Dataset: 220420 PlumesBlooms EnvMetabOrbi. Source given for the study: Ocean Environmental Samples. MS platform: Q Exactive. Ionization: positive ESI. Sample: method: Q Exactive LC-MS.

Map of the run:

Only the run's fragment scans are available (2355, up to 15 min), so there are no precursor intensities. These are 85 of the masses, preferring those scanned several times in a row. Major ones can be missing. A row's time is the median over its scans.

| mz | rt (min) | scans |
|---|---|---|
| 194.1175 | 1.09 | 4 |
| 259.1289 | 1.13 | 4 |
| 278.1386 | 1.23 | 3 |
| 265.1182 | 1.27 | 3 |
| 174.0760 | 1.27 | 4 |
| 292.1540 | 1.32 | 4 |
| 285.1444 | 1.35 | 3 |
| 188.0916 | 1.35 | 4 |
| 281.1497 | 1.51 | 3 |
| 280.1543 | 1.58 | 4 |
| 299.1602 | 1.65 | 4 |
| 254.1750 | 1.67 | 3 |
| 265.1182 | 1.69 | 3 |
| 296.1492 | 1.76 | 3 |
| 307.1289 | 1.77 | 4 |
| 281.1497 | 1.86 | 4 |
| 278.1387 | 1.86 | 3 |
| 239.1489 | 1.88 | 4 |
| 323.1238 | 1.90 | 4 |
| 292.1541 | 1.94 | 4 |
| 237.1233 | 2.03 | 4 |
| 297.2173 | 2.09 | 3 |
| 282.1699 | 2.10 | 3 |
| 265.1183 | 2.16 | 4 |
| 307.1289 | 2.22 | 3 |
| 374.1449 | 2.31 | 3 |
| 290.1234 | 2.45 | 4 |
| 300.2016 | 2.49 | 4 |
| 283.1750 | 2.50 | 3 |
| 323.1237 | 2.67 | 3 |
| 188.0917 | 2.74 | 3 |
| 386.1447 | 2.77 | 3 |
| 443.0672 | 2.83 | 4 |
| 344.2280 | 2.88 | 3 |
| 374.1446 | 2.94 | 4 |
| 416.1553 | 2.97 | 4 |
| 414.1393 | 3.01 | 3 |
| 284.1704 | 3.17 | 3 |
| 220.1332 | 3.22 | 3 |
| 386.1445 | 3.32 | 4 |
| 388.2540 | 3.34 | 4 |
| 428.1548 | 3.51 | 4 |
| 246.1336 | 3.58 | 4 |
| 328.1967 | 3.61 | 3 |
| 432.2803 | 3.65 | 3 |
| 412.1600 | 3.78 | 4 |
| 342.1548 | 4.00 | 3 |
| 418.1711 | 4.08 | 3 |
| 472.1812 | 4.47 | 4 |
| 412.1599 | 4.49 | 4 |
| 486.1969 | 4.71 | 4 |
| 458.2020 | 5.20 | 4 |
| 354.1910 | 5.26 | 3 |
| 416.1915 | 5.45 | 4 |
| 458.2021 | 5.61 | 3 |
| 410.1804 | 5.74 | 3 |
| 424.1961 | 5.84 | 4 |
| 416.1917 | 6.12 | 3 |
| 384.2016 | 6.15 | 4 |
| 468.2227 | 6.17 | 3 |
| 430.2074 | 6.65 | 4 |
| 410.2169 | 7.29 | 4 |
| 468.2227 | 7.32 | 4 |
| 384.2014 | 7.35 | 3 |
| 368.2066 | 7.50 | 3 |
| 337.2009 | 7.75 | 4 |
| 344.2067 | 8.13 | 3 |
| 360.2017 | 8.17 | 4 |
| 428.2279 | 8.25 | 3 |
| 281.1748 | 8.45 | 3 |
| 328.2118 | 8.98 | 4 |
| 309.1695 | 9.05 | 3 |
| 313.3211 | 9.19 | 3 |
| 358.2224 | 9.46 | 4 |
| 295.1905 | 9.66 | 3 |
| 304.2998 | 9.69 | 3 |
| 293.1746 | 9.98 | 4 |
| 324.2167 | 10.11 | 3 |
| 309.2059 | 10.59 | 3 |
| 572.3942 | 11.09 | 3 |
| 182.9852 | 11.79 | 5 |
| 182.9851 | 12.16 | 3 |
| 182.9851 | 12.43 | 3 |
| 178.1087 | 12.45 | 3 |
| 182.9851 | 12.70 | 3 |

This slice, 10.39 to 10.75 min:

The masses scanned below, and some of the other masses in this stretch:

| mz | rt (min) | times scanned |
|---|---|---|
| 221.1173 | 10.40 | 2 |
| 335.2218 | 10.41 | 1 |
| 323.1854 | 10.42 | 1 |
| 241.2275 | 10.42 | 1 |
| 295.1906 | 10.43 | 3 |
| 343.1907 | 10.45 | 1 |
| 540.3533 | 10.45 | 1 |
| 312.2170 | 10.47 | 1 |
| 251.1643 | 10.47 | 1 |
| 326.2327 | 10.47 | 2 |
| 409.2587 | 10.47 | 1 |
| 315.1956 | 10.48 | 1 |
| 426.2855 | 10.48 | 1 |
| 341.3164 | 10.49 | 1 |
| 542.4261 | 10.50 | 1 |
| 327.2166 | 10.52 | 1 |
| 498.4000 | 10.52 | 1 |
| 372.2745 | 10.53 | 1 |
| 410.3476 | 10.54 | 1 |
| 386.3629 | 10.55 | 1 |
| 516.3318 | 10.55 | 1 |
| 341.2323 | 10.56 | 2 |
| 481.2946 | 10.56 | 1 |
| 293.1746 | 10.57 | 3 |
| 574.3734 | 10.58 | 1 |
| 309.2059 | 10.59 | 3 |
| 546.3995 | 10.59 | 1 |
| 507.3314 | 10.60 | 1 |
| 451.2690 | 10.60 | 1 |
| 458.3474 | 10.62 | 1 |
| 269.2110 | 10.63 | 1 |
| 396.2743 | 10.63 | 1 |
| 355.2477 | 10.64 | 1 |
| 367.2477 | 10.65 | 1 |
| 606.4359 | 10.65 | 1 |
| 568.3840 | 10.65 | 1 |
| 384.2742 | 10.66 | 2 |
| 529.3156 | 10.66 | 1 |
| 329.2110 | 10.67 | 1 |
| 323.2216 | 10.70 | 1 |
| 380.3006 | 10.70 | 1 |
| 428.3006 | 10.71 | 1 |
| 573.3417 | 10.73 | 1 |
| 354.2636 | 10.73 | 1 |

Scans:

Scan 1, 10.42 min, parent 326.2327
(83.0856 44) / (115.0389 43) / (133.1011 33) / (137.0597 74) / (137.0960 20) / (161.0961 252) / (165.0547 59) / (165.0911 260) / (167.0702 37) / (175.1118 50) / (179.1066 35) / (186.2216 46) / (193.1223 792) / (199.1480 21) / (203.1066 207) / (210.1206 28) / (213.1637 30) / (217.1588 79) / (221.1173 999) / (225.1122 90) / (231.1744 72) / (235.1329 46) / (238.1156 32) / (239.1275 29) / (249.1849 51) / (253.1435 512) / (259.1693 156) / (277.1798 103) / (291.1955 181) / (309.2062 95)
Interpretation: C18H32NO4+; most likely C18H28O4 as [M+NH4]+. No structure assigned.
Peak formulas, by exact mass: 83.0856: C6H11+; 115.0389: C5H7O3+; 137.0597: C8H9O2+; 161.0961: C11H13O+; 165.0547: C9H9O3+; 165.0911: C10H13O2+; 175.1118: C12H15O+; 186.2216: C12H28N+; 193.1223: C12H17O2+; 217.1588: C15H21O+; 225.1122: C12H17O4+; 231.1744: C16H23O+; 249.1849: C16H25O2+ (C2H7NO2 lost); 253.1435: C14H21O4+ (C4H11N lost); 259.1693: C17H23O2+; 277.1798: C17H25O3+; 291.1955: C18H27O3+ (H2O + NH3 lost); 309.2062: C18H29O4+ (NH3 lost)

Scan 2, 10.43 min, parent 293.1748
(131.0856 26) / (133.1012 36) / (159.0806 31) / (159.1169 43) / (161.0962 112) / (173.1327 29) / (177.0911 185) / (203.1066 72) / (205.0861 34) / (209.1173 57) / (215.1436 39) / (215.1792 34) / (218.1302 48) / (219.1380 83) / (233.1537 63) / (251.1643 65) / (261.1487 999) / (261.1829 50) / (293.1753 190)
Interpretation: C17H25O4+; most likely C17H24O4 as [M+H]+. No structure assigned.
Peak formulas, by exact mass: 159.1169: C12H15+; 161.0962: C11H13O+; 177.0911: C11H13O2+; 203.1066: C13H15O2+ (C4H10O2 lost); 209.1173: C12H17O3+ (C5H8O lost); 219.1380: C14H19O2+ (C3H6O2 lost); 233.1537: C15H21O2+ (C2H4O2 lost); 251.1643: C15H23O3+ (C2H2O lost); 261.1487: C16H21O3+ (CH4O lost); 293.1753: C17H25O4+ precursor

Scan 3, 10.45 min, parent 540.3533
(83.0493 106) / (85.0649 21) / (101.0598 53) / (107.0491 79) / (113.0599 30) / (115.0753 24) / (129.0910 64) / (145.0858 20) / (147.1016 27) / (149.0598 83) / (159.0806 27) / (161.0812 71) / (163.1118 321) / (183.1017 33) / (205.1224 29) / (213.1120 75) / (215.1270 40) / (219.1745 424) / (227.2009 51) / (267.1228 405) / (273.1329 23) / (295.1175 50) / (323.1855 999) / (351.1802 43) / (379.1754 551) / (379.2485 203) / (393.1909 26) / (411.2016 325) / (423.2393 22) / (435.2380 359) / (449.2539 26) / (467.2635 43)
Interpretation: Best ion formula, uncertain: C29H50NO8+.
Peak formulas, by exact mass: 83.0493: C5H7O+; 101.0598: C5H9O2+; 107.0491: C7H7O+; 129.0910: C7H13O2+; 149.0598: C9H9O2+; 161.0812: C7H13O4+; 163.1118: C11H15O+; 213.1120: C11H17O4+; 219.1745: C15H23O+; 227.2009: C14H27O2+; 267.1228: C14H19O5+; 295.1175: C15H19O6+; 323.1855: C18H27O5+; 351.1802: C19H27O6+; 379.2485: C22H35O5+; 411.2016: C21H31O8+; 467.2635: C25H39O8+ (C4H11N lost)

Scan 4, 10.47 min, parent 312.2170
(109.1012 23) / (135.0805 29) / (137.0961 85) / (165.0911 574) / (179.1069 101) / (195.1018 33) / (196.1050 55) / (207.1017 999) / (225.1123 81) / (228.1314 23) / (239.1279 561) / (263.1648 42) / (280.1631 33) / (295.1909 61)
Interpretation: C17H30NO4+; most likely C17H26O4 as [M+NH4]+. No structure assigned.
Peak formulas, by exact mass: 137.0961: C9H13O+; 165.0911: C10H13O2+; 179.1069: C11H15O2+; 225.1123: C12H17O4+ (C5H13N lost); 239.1279: C13H19O4+ (C4H11N lost); 263.1648: C16H23O3+; 295.1909: C17H27O4+ (NH3 lost)

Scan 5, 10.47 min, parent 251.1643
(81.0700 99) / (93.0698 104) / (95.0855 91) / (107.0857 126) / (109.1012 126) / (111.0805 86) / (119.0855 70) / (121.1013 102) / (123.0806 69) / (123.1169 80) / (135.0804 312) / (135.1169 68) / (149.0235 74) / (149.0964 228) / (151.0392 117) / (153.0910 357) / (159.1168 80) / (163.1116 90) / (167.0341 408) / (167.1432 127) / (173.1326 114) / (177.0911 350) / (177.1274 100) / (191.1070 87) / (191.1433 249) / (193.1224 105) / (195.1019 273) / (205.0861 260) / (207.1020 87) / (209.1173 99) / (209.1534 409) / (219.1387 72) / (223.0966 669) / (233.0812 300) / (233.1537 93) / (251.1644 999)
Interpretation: Ion formula C15H23O3+; adduct and structure open.
Candidates for C15H22O3 [M+H]+, with the chance of each: 2-cis,4-trans-xanthoxin, CC(C=CC12OC1(C)CC(O)CC2(C)C)=CC=O (0.16); not listed (0.84)
Peak formulas, by exact mass: 81.0700: C6H9+; 93.0698: C7H9+; 95.0855: C7H11+; 107.0857: C8H11+; 109.1012: C8H13+; 111.0805: C7H11O+; 119.0855: C9H11+; 121.1013: C9H13+; 123.0806: C8H11O+; 123.1169: C9H15+; 135.0804: C9H11O+; 135.1169: C10H15+; 149.0964: C10H13O+; 151.0392: C8H7O3+; 153.0910: C9H13O2+ (C6H10O lost); 159.1168: C12H15+ (C3H8O3 lost); 163.1116: C11H15O+ (C4H8O2 lost); 167.1432: C11H19O+ (C4H4O2 lost); 173.1326: C13H17+ (C2H6O3 lost); 177.0911: C11H13O2+ (C4H10O lost); 177.1274: C12H17O+ (C3H6O2 lost); 191.1070: C12H15O2+ (C3H8O lost); 191.1433: C13H19O+ (C2H4O2 lost); 193.1224: C12H17O2+ (C3H6O lost); 195.1019: C11H15O3+ (C4H8 lost); 207.1020: C12H15O3+ (C3H8 lost); 209.1173: C12H17O3+ (C3H6 lost); 209.1534: C13H21O2+ (C2H2O lost); 219.1387: C14H19O2+ (CH4O lost); 233.1537: C15H21O2+ (H2O lost); 251.1644: C15H23O3+ precursor

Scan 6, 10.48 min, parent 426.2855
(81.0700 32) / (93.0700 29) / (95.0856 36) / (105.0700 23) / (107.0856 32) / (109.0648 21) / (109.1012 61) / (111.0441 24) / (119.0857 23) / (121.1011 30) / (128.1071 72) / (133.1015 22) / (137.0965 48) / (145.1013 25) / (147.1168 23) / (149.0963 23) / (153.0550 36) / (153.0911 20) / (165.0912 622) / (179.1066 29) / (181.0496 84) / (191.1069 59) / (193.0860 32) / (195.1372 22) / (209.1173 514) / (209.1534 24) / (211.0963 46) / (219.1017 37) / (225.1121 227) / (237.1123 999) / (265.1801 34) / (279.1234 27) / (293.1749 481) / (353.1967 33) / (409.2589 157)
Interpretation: C23H40NO6+; most likely C23H36O6 as [M+NH4]+. No structure assigned.
Peak formulas, by exact mass: 109.1012: C8H13+; 137.0965: C9H13O+; 165.0912: C10H13O2+; 181.0496: C9H9O4+; 191.1069: C12H15O2+; 209.1173: C12H17O3+; 211.0963: C11H15O4+; 225.1121: C12H17O4+; 237.1123: C13H17O4+; 293.1749: C17H25O4+; 409.2589: C23H37O6+ (NH3 lost)

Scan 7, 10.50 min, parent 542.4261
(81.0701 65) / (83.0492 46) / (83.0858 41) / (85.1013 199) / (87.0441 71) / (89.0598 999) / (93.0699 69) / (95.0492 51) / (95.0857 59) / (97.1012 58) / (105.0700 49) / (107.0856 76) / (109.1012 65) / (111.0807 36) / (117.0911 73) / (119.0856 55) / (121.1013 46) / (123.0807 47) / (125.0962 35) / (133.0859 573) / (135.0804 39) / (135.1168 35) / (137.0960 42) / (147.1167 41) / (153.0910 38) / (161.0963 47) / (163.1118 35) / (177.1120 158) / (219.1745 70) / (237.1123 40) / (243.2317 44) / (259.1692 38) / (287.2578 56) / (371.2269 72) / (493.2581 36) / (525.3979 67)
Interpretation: C27H60NO9+; most likely C27H56O9 as [M+NH4]+. No structure assigned.
Candidates for C27H56O9 [M+NH4]+, with the chance of each: CCCCCCCCCCCOCCOCCOCCOCCOCCOCCOCCOCCO (0.52); not listed (0.48)
Peak formulas, by exact mass: 81.0701: C6H9+; 83.0492: C5H7O+; 83.0858: C6H11+; 85.1013: C6H13+; 87.0441: C4H7O2+; 89.0598: C4H9O2+; 93.0699: C7H9+; 95.0492: C6H7O+; 95.0857: C7H11+; 97.1012: C7H13+; 105.0700: C8H9+; 107.0856: C8H11+; 109.1012: C8H13+; 117.0911: C6H13O2+; 119.0856: C9H11+; 121.1013: C9H13+; 123.0807: C8H11O+; 133.0859: C6H13O3+; 137.0960: C9H13O+; 147.1167: C11H15+; 161.0963: C11H13O+; 177.1120: C8H17O4+; 219.1745: C15H23O+; 243.2317: C15H31O2+; 287.2578: C17H35O3+; 371.2269: C16H35O9+

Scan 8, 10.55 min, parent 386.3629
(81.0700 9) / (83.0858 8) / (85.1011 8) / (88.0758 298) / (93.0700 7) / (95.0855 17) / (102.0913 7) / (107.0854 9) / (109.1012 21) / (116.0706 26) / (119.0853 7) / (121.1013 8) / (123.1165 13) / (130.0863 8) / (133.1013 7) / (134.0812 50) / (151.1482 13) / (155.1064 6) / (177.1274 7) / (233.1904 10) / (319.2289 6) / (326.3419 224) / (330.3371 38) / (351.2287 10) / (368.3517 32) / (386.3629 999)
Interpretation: Ion formula C23H48NO3+; adduct and structure open.
Peak formulas, by exact mass: 88.0758: C4H10NO+; 95.0855: C7H11+; 109.1012: C8H13+; 116.0706: C5H10NO2+; 123.1165: C9H15+; 134.0812: C5H12NO3+; 151.1482: C11H19+; 326.3419: C21H44NO+ (C2H4O2 lost); 330.3371: C20H44NO2+ (C3H4O lost); 368.3517: C23H46NO2+ (H2O lost); 386.3629: C23H48NO3+ precursor

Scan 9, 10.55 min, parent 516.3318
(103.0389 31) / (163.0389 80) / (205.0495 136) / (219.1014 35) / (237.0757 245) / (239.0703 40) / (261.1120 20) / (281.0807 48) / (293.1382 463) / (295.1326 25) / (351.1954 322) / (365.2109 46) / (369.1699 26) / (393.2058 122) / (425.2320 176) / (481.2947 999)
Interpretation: C30H46NO6+; most likely C30H42O6 as [M+NH4]+. No structure assigned.
Peak formulas, by exact mass: 163.0389: C9H7O3+; 205.0495: C11H9O4+; 237.0757: C12H13O5+; 281.0807: C17H13O4+; 293.1382: C16H21O5+; 481.2947: C30H41O5+ (H2O + NH3 lost)

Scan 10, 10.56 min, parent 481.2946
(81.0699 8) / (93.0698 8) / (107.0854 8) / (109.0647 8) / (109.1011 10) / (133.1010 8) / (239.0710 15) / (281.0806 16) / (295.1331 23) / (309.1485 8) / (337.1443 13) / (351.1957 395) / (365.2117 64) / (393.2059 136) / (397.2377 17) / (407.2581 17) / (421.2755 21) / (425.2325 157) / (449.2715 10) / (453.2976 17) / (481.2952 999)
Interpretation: Comes out with scan 9, and together they fit one molecule, C30H42O6, as [M+NH4]+ there and [M+H-H2O]+ here. So this ion is probably C30H41O5+.
Peak formulas, by exact mass: 281.0806: C17H13O4+; 295.1331: C19H19O3+; 351.1957: C23H27O3+; 365.2117: C24H29O3+; 393.2059: C25H29O4+ (C5H12O lost); 397.2377: C25H33O4+ (C5H8O lost); 407.2581: C27H35O3+ (C3H6O2 lost); 425.2325: C26H33O5+ (C4H8 lost); 481.2952: C30H41O5+ precursor

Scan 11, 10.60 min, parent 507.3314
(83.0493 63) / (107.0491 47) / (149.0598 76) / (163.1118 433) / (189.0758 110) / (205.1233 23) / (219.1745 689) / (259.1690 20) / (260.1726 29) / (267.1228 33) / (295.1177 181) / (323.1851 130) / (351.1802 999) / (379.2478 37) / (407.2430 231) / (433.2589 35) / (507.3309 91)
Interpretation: Best ion formula, uncertain: C29H47O7+.
Peak formulas, by exact mass: 83.0493: C5H7O+; 107.0491: C7H7O+; 149.0598: C9H9O2+; 163.1118: C11H15O+; 189.0758: C8H13O5+; 219.1745: C15H23O+; 295.1177: C15H19O6+; 323.1851: C18H27O5+; 351.1802: C19H27O6+; 407.2430: C23H35O6+; 507.3309: C29H47O7+ precursor

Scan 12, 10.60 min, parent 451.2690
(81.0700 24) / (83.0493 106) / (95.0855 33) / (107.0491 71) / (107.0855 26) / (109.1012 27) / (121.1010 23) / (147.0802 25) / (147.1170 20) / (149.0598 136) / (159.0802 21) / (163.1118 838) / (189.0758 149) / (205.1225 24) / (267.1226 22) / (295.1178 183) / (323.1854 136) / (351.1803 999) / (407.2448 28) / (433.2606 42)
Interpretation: C25H39O7+; most likely C25H38O7 as [M+H]+. No structure assigned.
Peak formulas, by exact mass: 83.0493: C5H7O+; 107.0491: C7H7O+; 149.0598: C9H9O2+; 163.1118: C11H15O+; 189.0758: C8H13O5+; 295.1178: C15H19O6+; 323.1854: C18H27O5+; 351.1803: C19H27O6+

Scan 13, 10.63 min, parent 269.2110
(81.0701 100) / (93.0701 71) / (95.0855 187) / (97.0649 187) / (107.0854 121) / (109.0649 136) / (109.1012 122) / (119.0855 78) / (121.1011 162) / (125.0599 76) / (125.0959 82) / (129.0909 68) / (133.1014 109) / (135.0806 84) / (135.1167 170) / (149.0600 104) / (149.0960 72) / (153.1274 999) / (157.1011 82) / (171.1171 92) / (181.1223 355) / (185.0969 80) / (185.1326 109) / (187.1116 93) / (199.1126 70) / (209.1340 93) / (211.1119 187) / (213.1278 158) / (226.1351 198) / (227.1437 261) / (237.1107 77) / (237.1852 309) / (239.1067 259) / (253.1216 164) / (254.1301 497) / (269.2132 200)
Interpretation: Best ion formula, uncertain: C16H29O3+.
Candidates for C16H28O3 [M+H]+, with the chance of each: COC(C)(C)CCCC(C)CC=CC(C)=CC(=O)O (0.25); CCCCCC(=O)OC1CC2(C(C)C)CCC1(C)O2 (0.11); CC(C)(C)CC(=O)OC1CC2(C)CCC1C(C)(C)O2 (0.05); CC(C)C12CCC(C)(O1)C(OC(=O)CC(C)(C)C)C2 (0.04); not listed (0.55)
Peak formulas, by exact mass: 81.0701: C6H9+; 93.0701: C7H9+; 95.0855: C7H11+; 97.0649: C6H9O+; 107.0854: C8H11+; 109.0649: C7H9O+; 109.1012: C8H13+; 119.0855: C9H11+; 121.1011: C9H13+; 125.0599: C7H9O2+; 125.0959: C8H13O+; 129.0909: C7H13O2+; 133.1014: C10H13+; 135.0806: C9H11O+; 135.1167: C10H15+; 153.1274: C10H17O+; 171.1171: C13H15+; 181.1223: C11H17O2+ (C5H12O lost); 185.1326: C14H17+; 237.1852: C15H25O2+ (CH4O lost); 269.2132: C16H29O3+ precursor

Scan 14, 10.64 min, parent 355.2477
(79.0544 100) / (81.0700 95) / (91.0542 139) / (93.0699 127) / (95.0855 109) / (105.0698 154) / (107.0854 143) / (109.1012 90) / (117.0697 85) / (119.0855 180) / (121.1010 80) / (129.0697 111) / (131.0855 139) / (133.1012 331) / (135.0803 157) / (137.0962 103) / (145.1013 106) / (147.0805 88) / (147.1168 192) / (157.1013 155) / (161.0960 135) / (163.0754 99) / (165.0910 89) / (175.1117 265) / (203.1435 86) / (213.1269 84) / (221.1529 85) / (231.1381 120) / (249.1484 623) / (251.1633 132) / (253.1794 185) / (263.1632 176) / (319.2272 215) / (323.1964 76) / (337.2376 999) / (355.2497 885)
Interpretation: C20H35O5+; most likely C20H34O5 as [M+H]+. No structure assigned.
Peak formulas, by exact mass: 79.0544: C6H7+; 81.0700: C6H9+; 91.0542: C7H7+; 93.0699: C7H9+; 95.0855: C7H11+; 105.0698: C8H9+; 107.0854: C8H11+; 109.1012: C8H13+; 117.0697: C9H9+; 119.0855: C9H11+; 121.1010: C9H13+; 129.0697: C10H9+; 131.0855: C10H11+; 133.1012: C10H13+; 135.0803: C9H11O+; 137.0962: C9H13O+; 145.1013: C11H13+; 147.0805: C10H11O+; 147.1168: C11H15+; 157.1013: C12H13+; 161.0960: C11H13O+; 163.0754: C10H11O2+; 165.0910: C10H13O2+; 175.1117: C12H15O+; 221.1529: C14H21O2+; 251.1633: C15H23O3+; 253.1794: C15H25O3+; 319.2272: C20H31O3+ (2 H2O lost); 337.2376: C20H33O4+ (H2O lost); 355.2497: C20H35O5+ precursor

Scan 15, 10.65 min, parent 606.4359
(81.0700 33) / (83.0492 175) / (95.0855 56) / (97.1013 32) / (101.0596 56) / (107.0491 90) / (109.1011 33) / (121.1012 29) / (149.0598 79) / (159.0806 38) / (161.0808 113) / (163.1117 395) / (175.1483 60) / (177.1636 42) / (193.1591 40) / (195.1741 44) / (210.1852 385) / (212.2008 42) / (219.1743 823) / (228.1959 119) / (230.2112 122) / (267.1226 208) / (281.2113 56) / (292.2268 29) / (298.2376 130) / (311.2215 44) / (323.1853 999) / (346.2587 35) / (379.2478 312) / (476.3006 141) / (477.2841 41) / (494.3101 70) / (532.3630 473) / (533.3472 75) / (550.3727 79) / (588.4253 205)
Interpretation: C35H60NO7+; most likely C35H59NO7 as [M+H]+. No structure assigned.
Peak formulas, by exact mass: 83.0492: C5H7O+; 95.0855: C7H11+; 101.0596: C5H9O2+; 107.0491: C7H7O+; 149.0598: C9H9O2+; 161.0808: C7H13O4+; 163.1117: C11H15O+; 175.1483: C13H19+; 177.1636: C13H21+; 195.1741: C13H23O+; 210.1852: C13H24NO+; 212.2008: C13H26NO+; 219.1743: C15H23O+; 228.1959: C13H26NO2+; 230.2112: C13H28NO2+; 267.1226: C14H19O5+; 281.2113: C17H29O3+; 298.2376: C17H32NO3+; 311.2215: C18H31O4+; 323.1853: C18H27O5+; 379.2478: C22H35O5+; 476.3006: C27H42NO6+; 477.2841: C27H41O7+; 494.3101: C27H44NO7+; 532.3630: C31H50NO6+ (C4H10O lost); 533.3472: C31H49O7+ (C4H11N lost); 550.3727: C31H52NO7+ (C4H8 lost); 588.4253: C35H58NO6+ (H2O lost)

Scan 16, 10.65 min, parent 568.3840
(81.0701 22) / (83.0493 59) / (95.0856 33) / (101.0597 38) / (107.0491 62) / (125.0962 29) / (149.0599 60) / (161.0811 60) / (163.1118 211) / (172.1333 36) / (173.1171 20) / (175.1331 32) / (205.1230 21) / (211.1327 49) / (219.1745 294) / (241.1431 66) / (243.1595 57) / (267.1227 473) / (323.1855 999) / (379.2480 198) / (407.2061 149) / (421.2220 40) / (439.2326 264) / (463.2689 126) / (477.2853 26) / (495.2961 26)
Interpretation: C31H54NO8+; most likely C31H50O8 as [M+NH4]+. No structure assigned.
Peak formulas, by exact mass: 83.0493: C5H7O+; 107.0491: C7H7O+; 149.0599: C9H9O2+; 161.0811: C7H13O4+; 163.1118: C11H15O+; 211.1327: C12H19O3+; 219.1745: C15H23O+; 241.1431: C13H21O4+; 243.1595: C13H23O4+; 267.1227: C14H19O5+; 323.1855: C18H27O5+; 379.2480: C22H35O5+; 439.2326: C23H35O8+

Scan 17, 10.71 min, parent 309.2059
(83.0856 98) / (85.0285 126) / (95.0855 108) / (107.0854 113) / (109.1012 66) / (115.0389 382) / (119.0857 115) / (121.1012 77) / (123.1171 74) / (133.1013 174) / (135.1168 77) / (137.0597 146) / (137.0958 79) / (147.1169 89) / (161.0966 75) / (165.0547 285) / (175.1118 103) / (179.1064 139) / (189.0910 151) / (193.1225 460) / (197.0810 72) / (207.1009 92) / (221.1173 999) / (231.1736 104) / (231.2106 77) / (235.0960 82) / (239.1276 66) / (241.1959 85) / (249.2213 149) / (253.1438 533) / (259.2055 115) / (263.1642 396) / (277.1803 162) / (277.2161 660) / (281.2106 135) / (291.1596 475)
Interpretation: C18H29O4+; most likely C18H28O4 as [M+H]+. No structure assigned.
Candidates for C18H28O4 [M+H]+, with the chance of each: 5-O-Methylembelin, CCCCCCCCCCCC1=C(O)C(=O)C=C(OC)C1=O (0.16); 3,6-dibutyl-4,5-diethoxycyclohexa-3,5-diene-1,2-dione, CCCCC1=C(OCC)C(OCC)=C(CCCC)C(=O)C1=O (0.03); CCOC1=C(CC(C)C)C(=O)C(=O)C(CC(C)C)=C1OCC (0.03); not listed (0.78)
Peak formulas, by exact mass: 83.0856: C6H11+; 85.0285: C4H5O2+; 95.0855: C7H11+; 107.0854: C8H11+; 109.1012: C8H13+; 115.0389: C5H7O3+; 119.0857: C9H11+; 121.1012: C9H13+; 123.1171: C9H15+; 133.1013: C10H13+; 135.1168: C10H15+; 137.0597: C8H9O2+; 137.0958: C9H13O+; 147.1169: C11H15+; 161.0966: C11H13O+; 165.0547: C9H9O3+; 175.1118: C12H15O+; 179.1064: C11H15O2+; 193.1225: C12H17O2+; 197.0810: C10H13O4+; 207.1009: C12H15O3+; 221.1173: C13H17O3+ (C5H12O lost); 231.1736: C16H23O+ (C2H6O3 lost); 231.2106: C17H27+ (CH2O4 lost); 239.1276: C13H19O4+ (C5H10 lost); 253.1438: C14H21O4+ (C4H8 lost); 263.1642: C16H23O3+ (C2H6O lost); 277.1803: C17H25O3+ (CH4O lost); 281.2106: C17H29O3+ (CO lost)

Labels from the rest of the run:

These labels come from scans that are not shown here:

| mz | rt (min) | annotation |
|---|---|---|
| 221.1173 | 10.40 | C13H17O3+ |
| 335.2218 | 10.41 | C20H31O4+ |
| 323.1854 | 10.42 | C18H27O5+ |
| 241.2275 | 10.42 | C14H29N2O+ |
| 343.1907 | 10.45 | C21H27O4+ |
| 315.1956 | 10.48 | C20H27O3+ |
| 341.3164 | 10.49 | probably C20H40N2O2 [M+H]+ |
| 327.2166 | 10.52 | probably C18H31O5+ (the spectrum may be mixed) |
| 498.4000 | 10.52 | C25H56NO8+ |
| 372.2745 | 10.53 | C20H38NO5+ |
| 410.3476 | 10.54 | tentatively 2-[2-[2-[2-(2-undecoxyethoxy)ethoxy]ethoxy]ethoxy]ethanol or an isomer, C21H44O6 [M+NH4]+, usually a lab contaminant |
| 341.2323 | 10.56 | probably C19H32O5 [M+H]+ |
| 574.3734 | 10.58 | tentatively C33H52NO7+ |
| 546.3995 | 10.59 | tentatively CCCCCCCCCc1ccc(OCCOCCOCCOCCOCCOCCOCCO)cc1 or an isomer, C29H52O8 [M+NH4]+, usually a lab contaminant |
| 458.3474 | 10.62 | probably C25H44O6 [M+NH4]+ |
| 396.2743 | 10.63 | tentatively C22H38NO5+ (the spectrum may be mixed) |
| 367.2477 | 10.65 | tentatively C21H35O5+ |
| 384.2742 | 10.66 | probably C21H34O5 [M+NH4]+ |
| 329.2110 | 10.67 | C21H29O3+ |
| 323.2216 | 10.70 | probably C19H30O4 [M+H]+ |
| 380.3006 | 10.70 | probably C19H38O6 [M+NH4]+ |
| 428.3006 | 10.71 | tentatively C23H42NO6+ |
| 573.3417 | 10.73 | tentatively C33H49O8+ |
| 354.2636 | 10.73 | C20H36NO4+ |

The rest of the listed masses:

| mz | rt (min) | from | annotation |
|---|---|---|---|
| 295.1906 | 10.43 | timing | probably [M+H]+ of the molecule that gives 312.2170 (C17H26O4) |
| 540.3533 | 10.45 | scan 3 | tentatively C29H50NO8+ |
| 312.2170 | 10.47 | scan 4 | probably C17H26O4 [M+NH4]+ |
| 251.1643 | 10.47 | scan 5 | C15H23O3+ |
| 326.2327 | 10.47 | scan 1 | probably C18H28O4 [M+NH4]+ |
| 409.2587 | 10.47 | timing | probably [M+H]+ of the molecule that gives 426.2855 (C23H36O6) |
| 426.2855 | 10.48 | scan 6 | probably C23H36O6 [M+NH4]+ |
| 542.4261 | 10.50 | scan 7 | probably C27H56O9 [M+NH4]+ |
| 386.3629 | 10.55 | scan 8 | C23H48NO3+ |
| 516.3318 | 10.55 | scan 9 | probably C30H42O6 [M+NH4]+ |
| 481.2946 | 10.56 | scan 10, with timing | probably [M+H-H2O]+ of the molecule that gives 516.3318 (C30H42O6) |
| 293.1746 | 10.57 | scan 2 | probably C17H24O4 [M+H]+ |
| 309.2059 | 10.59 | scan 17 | probably C18H28O4 [M+H]+ |
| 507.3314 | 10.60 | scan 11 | tentatively C29H47O7+ |
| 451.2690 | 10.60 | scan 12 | probably C25H38O7 [M+H]+ |
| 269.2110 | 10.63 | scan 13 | tentatively C16H29O3+ |
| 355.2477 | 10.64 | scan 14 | probably C20H34O5 [M+H]+ |
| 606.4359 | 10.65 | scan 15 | probably C35H59NO7 [M+H]+ |
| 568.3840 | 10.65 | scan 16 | probably C31H50O8 [M+NH4]+ |
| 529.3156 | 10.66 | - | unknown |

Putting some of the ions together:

- At 10.47 min, 2 masses probably come from one molecule, C17H26O4: 312.2170 [M+NH4]+ and 295.1906 [M+H]+.
- At 10.48 min, 2 masses probably come from one molecule, C23H36O6: 426.2855 [M+NH4]+ and 409.2587 [M+H]+.
- At 10.55 min, 2 masses probably come from one molecule, C30H42O6: 516.3318 [M+NH4]+ and 481.2946 [M+H-H2O]+.